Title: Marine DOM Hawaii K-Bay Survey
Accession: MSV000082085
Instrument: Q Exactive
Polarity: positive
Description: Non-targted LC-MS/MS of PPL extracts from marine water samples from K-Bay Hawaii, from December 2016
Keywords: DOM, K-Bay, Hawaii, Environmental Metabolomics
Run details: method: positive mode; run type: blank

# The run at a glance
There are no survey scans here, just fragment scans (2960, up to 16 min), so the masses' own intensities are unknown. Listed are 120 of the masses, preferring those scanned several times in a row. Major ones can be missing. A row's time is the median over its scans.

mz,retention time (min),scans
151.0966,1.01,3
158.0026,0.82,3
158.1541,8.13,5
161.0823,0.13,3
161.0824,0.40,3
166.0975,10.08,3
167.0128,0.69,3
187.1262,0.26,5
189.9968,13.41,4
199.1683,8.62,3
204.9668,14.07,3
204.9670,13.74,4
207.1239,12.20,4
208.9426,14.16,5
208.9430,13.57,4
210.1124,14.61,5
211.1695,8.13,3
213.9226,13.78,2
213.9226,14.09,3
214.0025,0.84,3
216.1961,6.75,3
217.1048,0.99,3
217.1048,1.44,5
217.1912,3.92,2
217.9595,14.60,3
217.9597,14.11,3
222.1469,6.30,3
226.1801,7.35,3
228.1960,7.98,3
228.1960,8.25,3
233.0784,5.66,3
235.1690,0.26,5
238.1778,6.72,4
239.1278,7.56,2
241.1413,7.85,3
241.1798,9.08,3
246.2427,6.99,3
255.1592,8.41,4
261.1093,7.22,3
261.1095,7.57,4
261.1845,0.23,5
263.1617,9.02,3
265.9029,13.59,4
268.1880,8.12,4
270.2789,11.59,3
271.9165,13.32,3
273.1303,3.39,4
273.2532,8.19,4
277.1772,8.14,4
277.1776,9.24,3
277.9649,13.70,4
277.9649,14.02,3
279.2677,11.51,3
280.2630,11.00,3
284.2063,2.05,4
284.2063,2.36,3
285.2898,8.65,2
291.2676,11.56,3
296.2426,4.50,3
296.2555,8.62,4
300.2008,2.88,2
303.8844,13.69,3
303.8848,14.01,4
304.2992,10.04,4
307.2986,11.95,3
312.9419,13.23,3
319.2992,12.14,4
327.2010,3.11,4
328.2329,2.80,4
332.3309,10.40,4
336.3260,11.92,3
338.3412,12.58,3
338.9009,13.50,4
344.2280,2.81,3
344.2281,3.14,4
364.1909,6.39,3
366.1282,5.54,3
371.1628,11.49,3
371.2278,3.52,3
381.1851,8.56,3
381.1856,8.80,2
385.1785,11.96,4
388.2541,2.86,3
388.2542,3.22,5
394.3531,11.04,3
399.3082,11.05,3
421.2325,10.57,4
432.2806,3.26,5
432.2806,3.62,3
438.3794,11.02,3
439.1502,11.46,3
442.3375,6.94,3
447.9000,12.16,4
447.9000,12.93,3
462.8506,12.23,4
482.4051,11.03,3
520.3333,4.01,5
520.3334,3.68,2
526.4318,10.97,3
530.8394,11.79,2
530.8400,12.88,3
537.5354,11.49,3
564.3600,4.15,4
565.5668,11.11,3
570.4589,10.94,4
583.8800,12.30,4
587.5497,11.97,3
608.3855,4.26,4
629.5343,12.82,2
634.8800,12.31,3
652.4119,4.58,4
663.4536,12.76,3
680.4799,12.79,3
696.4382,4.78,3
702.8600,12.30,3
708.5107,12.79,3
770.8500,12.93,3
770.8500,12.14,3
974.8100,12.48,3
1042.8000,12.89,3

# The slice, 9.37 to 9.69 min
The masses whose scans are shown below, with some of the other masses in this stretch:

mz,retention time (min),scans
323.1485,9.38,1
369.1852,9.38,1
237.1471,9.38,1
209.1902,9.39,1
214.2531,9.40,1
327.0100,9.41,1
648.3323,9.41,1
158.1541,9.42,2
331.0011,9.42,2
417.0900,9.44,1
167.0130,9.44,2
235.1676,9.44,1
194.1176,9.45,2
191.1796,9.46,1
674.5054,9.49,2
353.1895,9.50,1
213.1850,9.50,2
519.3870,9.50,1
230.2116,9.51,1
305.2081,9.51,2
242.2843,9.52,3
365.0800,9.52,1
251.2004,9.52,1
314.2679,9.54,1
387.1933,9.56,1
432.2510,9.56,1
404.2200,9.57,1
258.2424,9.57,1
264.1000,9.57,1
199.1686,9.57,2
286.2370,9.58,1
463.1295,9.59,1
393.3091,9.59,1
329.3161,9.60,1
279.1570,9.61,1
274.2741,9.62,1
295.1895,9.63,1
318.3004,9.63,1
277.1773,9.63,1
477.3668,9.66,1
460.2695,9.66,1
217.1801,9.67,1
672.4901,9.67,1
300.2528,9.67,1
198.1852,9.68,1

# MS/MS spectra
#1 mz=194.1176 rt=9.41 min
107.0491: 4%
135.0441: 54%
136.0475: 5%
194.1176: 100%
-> The ion is C11H16NO2+. Confidence 0.99.
Peak formulas, by exact mass:
  194.1176 = C11H16NO2+ (precursor)
  135.0441 = C8H7O2+ loss of C3H9N
  107.0491 = C7H7O+ loss of C4H9NO

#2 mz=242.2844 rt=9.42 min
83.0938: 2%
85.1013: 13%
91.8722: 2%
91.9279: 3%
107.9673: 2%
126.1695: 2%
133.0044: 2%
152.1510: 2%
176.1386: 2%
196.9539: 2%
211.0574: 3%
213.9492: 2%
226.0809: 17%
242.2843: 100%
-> The ion is C16H36N+.

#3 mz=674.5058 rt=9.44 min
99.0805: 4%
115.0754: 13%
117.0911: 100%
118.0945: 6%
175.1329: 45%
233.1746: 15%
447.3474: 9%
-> [M+NH4]+ of C33H68O12, probably PPG (11), CC(O)COC(C)COC(C)COC(C)COC(C)COC(C)COC(C)COC(C)COC(C)COC(C)COC(C)CO. Confidence 0.71. Likely class: Organooxygen compounds.
Peak formulas, by exact mass:
  233.1746 = C12H25O4+
  175.1329 = C9H19O3+
  117.0911 = C6H13O2+
  115.0754 = C6H11O2+
  99.0805 = C6H11O+
Candidates for C33H68O12 [M+NH4]+, with the chance of each:
  PPG (11), CC(O)COC(C)COC(C)COC(C)COC(C)COC(C)COC(C)COC(C)COC(C)COC(C)COC(C)CO 0.71
  none of these 0.29

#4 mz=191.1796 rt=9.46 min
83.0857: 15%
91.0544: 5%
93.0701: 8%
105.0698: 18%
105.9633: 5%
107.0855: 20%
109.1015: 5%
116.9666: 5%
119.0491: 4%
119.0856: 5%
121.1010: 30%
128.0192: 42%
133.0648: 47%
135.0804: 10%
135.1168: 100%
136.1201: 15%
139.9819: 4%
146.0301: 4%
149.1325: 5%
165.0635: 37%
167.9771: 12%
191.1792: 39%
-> Best ion formula, uncertain: C14H23+. Confidence 0.81.
Peak formulas, by exact mass:
  191.1792 = C14H23+ (precursor)
  149.1325 = C11H17+ loss of C3H6
  135.1168 = C10H15+ loss of C4H8
  121.1010 = C9H13+ loss of C5H10
  119.0856 = C9H11+ loss of C5H12
  109.1015 = C8H13+ loss of C6H10
  107.0855 = C8H11+ loss of C6H12
  105.0698 = C8H9+ loss of C6H14
  93.0701 = C7H9+ loss of C7H14
  91.0544 = C7H7+
  83.0857 = C6H11+

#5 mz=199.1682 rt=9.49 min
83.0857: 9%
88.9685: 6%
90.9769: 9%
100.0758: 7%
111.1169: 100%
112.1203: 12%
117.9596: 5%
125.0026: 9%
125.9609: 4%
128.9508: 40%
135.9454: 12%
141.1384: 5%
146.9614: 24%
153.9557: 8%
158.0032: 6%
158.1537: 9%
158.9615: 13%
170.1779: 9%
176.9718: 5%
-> The ion is C12H23O2+. A better scan would help confirm this. Some main peaks are unassigned, so the spectrum may be mixed.

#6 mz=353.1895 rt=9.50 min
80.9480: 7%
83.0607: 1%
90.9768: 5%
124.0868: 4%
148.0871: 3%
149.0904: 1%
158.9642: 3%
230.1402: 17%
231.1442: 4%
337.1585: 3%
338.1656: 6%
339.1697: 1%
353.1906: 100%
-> By mass alone: 124.0868 C6H10N3+, 83.0607 C4H7N2+.

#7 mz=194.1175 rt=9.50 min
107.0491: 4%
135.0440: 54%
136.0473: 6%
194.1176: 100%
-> The ion is C11H16NO2+. Confidence 0.99.
Peak formulas, by exact mass:
  194.1176 = C11H16NO2+ (precursor)
  135.0440 = C8H7O2+ loss of C3H9N
  107.0491 = C7H7O+ loss of C4H9NO

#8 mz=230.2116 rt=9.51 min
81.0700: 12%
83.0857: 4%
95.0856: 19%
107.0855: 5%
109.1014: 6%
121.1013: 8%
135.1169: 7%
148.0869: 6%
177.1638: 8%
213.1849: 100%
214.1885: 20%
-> Ion C13H28NO2+, likely [M+NH4]+ of C13H24O2; structure open. Confidence 0.95. Likely class: Organooxygen compounds.
Peak formulas, by exact mass:
  213.1849 = C13H25O2+ loss of NH3
  177.1638 = C13H21+ loss of 2 H2O + NH3
  135.1169 = C10H15+
  121.1013 = C9H13+
  109.1014 = C8H13+
  107.0855 = C8H11+
  95.0856 = C7H11+
  83.0857 = C6H11+
  81.0700 = C6H9+
Candidates for C13H24O2 [M+NH4]+, with the chance of each:
  11-methyldodecane-2,10-dione, CC(=O)CCCCCCCC(=O)C(C)C 0.08
  tridecane-2,12-dione, CC(=O)CCCCCCCCCC(C)=O 0.05
  none of these 0.87

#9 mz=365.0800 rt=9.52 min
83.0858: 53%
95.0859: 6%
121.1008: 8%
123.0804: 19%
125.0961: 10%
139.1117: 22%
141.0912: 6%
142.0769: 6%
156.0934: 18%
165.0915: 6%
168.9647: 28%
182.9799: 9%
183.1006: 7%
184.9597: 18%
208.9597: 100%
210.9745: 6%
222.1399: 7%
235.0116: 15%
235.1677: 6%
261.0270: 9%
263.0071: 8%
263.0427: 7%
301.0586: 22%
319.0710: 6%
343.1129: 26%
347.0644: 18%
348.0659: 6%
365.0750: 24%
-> By mass alone: 141.0912 C8H13O2+, 121.1008 C9H13+, 95.0859 C7H11+, 83.0858 C6H11+.

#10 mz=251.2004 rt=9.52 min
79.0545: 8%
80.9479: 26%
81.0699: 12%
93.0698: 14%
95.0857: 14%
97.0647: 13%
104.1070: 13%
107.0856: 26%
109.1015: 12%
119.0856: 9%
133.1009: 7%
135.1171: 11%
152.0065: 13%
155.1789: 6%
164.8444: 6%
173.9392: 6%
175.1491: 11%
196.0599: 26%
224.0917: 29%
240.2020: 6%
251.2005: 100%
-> The ion is C16H27O2+. Confidence 0.95.
Peak formulas, by exact mass:
  251.2005 = C16H27O2+ (precursor)
  175.1491 = C13H19+ loss of C3H8O2
  155.1789 = C11H23+ loss of C5H4O2
  135.1171 = C10H15+
  133.1009 = C10H13+
  119.0856 = C9H11+
  109.1015 = C8H13+
  107.0856 = C8H11+
  97.0647 = C6H9O+
  95.0857 = C7H11+
  93.0698 = C7H9+
  81.0699 = C6H9+
  79.0545 = C6H7+
Candidates for C16H26O2 [M+H]+, with the chance of each:
  Sclareolide, CC1(C)CCCC2(C)C1CCC1(C)OC(=O)CC12 0.15
  [(1E,3E,5E)-tetradeca-1,3,5-trienyl] acetate, CCCCCCCCC=CC=CC=COC(C)=O 0.04
  methyl farnesoate, COC(=O)C=C(C)CCC=C(C)CCC=C(C)C 0.03
  C=C1CCCC2(C)C1CCC2C(C)COC(C)=O 0.03
  none of these 0.75

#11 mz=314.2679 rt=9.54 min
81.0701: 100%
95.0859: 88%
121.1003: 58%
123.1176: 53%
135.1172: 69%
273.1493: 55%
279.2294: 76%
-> The ion is C18H36NO3+. Confidence 0.98.
Peak formulas, by exact mass:
  135.1172 = C10H15+
  123.1176 = C9H15+
  121.1003 = C9H13+
  95.0859 = C7H11+
  81.0701 = C6H9+

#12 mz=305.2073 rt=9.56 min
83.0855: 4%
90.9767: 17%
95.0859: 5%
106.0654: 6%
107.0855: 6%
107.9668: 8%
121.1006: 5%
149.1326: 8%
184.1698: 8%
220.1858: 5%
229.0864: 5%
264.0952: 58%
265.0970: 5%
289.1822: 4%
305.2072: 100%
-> By mass alone: 149.1326 C11H17+, 121.1006 C9H13+, 107.0855 C8H11+, 95.0859 C7H11+, 83.0855 C6H11+.

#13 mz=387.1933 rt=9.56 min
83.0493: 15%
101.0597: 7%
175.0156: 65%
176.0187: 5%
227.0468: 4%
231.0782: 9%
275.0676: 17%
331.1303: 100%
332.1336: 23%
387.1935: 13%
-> Best ion formula, uncertain: C19H32O6P+. Confidence 0.66.
Peak formulas, by exact mass:
  387.1935 = C19H32O6P+ (precursor)
  331.1303 = C15H24O6P+ loss of C4H8
  275.0676 = C11H16O6P+
  231.0782 = C10H16O4P+
  227.0468 = C10H12O4P+
  175.0156 = C6H8O4P+
  101.0597 = C5H9O2+
  83.0493 = C5H7O+
Candidates for C19H31O6P [M+H]+, with the chance of each:
  CC(C)(C)c1ccc(OP2(=O)OCC(CO)(CO)CO2)c(C(C)(C)C)c1 (in silico) 0.18
  none of these 0.82

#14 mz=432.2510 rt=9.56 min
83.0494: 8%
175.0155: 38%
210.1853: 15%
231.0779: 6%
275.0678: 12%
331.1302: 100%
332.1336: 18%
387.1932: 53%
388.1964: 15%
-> Ranked ion formulas (unconfirmed): C21H39NO6P+ 0.41. Mass differences fit C2H7N to 387.1932. By mass alone: 83.0494 C5H7O+.

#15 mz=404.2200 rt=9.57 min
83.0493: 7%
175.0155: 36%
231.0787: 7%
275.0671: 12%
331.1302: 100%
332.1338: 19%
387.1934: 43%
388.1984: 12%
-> Reads as metal adduct ion. Confidence 0.57.

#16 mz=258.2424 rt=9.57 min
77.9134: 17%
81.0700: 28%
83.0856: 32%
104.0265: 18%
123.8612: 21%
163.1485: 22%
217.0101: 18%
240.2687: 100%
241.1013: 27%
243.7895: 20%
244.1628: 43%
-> Best ion formula, uncertain: C15H32NO2+.

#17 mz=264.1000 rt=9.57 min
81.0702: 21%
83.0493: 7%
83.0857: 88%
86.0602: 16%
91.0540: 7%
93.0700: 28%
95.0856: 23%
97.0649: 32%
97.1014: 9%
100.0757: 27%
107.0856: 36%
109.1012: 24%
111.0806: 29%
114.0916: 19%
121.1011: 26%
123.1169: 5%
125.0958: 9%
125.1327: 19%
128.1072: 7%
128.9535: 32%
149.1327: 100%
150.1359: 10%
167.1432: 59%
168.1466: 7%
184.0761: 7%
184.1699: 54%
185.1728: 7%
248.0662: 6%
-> By mass alone: 128.1072 C7H14NO+, 125.1327 C9H17+, 123.1169 C9H15+, 121.1011 C9H13+, 114.0916 C6H12NO+, 111.0806 C7H11O+, 109.1012 C8H13+, 107.0856 C8H11+, 97.1014 C7H13+, 97.0649 C6H9O+, 95.0856 C7H11+, 93.0700 C7H9+, 91.0540 C7H7+, 86.0602 C4H8NO+, 83.0857 C6H11+, 83.0493 C5H7O+, 81.0702 C6H9+.

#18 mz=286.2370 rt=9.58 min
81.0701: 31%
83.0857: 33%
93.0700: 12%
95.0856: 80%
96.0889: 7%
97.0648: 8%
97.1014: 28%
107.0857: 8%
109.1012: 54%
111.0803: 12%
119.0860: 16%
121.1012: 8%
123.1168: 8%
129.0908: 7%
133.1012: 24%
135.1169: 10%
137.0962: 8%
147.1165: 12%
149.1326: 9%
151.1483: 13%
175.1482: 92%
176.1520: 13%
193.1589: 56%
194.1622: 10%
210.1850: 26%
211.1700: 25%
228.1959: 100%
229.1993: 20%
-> The ion is C16H32NO3+. Confidence 0.99.
Peak formulas, by exact mass:
  228.1959 = C13H26NO2+ loss of C3H6O
  211.1700 = C13H23O2+ loss of C3H9NO
  210.1850 = C13H24NO+ loss of C3H8O2
  193.1589 = C13H21O+
  175.1482 = C13H19+
  151.1483 = C11H19+
  149.1326 = C11H17+
  147.1165 = C11H15+
  137.0962 = C9H13O+
  135.1169 = C10H15+
  133.1012 = C10H13+
  129.0908 = C7H13O2+
  123.1168 = C9H15+
  121.1012 = C9H13+
  119.0860 = C9H11+
  111.0803 = C7H11O+
  109.1012 = C8H13+
  107.0857 = C8H11+
  97.1014 = C7H13+
  97.0648 = C6H9O+
  95.0856 = C7H11+
  93.0700 = C7H9+
  83.0857 = C6H11+
  81.0701 = C6H9+

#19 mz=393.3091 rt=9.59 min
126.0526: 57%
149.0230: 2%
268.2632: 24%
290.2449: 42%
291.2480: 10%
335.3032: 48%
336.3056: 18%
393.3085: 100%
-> [M+Na]+ of C21H42N2O3; probably Myristamidopropyl betaine, CCCCCCCCCCCCCC(=O)NCCC[N+](C)(C)CC(=O)[O-] or a near isomer. Confidence 0.73. Likely class: Carboxylic acids and derivatives.
Peak formulas, by exact mass:
  393.3085 = C21H42N2NaO3+ (precursor)
  335.3032 = C19H40N2NaO+ loss of C2H2O2
  290.2449 = C17H33NNaO+
  268.2632 = C17H34NO+
  126.0526 = C4H9NNaO2+

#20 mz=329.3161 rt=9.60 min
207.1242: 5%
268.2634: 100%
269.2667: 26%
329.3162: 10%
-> [M+H]+ of C19H40N2O2; probably N,N-dimethyl-3-(tetradecanoylamino)propan-1-amine oxide, CCCCCCCCCCCCCC(=O)NCCC[N+](C)(C)[O-] or a near isomer. Confidence 0.71.
Peak formulas, by exact mass:
  329.3162 = C19H41N2O2+ (precursor)
  268.2634 = C17H34NO+ loss of C2H7NO

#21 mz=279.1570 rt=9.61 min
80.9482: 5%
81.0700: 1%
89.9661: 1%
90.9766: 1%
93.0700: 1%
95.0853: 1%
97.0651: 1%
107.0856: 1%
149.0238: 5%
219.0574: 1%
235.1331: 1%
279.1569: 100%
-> The ion is C14H24NaO4+. Another ion of the same compound would help confirm this.

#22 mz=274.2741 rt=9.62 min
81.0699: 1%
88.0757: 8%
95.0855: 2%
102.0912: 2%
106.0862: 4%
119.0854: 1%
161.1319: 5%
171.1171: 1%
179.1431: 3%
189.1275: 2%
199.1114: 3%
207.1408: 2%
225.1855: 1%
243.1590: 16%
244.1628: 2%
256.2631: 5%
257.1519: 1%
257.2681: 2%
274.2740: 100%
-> The ion is C16H36NO2+.

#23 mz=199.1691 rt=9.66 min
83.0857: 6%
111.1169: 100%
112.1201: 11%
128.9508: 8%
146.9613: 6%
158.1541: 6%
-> The ion is C12H23O2+. Confidence 0.97.
Peak formulas, by exact mass:
  111.1169 = C8H15+ loss of C4H8O2
  83.0857 = C6H11+

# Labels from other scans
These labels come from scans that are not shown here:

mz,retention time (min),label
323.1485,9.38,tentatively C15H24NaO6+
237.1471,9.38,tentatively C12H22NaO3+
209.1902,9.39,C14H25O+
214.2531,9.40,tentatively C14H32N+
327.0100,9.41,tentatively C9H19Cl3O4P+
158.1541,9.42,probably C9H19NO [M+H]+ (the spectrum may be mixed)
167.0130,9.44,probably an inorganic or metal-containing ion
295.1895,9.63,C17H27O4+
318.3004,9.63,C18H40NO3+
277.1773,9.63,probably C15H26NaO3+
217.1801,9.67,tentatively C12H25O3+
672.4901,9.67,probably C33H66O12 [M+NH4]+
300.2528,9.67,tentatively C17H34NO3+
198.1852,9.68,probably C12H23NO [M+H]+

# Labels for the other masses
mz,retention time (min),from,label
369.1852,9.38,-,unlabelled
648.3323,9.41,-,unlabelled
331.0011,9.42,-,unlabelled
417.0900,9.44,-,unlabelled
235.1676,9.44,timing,probably [M+Na]+ of the molecule that gives 230.2116 (C13H24O2)
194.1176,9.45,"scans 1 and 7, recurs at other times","C11H16NO2+ (perhaps background, or a peak's tail)"
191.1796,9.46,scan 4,tentatively C14H23+
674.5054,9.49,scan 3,"likely PPG (11), C33H68O12 [M+NH4]+, usually a lab contaminant"
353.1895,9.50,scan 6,unlabelled
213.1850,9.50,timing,probably [M+H]+ of the molecule that gives 230.2116 (C13H24O2)
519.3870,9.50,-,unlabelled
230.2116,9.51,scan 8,probably C13H24O2 [M+NH4]+
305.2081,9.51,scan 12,unlabelled
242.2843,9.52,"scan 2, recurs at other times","probably C16H36N+ (perhaps background, or a peak's tail)"
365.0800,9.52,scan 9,unlabelled
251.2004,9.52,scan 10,C16H27O2+
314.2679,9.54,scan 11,C18H36NO3+
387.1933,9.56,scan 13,tentatively C19H32O6P+
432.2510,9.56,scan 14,unlabelled
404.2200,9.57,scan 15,probably a metal adduct ion
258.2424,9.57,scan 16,tentatively C15H32NO2+
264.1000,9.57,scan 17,unlabelled
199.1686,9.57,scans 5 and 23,probably C12H23O2+ (the spectrum may be mixed)
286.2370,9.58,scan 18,C16H32NO3+
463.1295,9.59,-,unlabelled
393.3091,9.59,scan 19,"likely Myristamidopropyl betaine or an isomer, C21H42N2O3 [M+Na]+, usually a lab contaminant"
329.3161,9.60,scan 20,"likely N,N-dimethyl-3-(tetradecanoylamino)propan-1-amine oxide or an isomer, C19H40N2O2 [M+H]+, usually a lab contaminant"
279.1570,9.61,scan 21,probably C14H24NaO4+
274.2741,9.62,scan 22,probably C16H36NO2+
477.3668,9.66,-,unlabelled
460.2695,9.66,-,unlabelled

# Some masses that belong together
- At 9.51 min, 3 masses probably come from one molecule, C13H24O2: 230.2116 [M+NH4]+, 213.1850 [M+H]+ and 235.1676 [M+Na]+.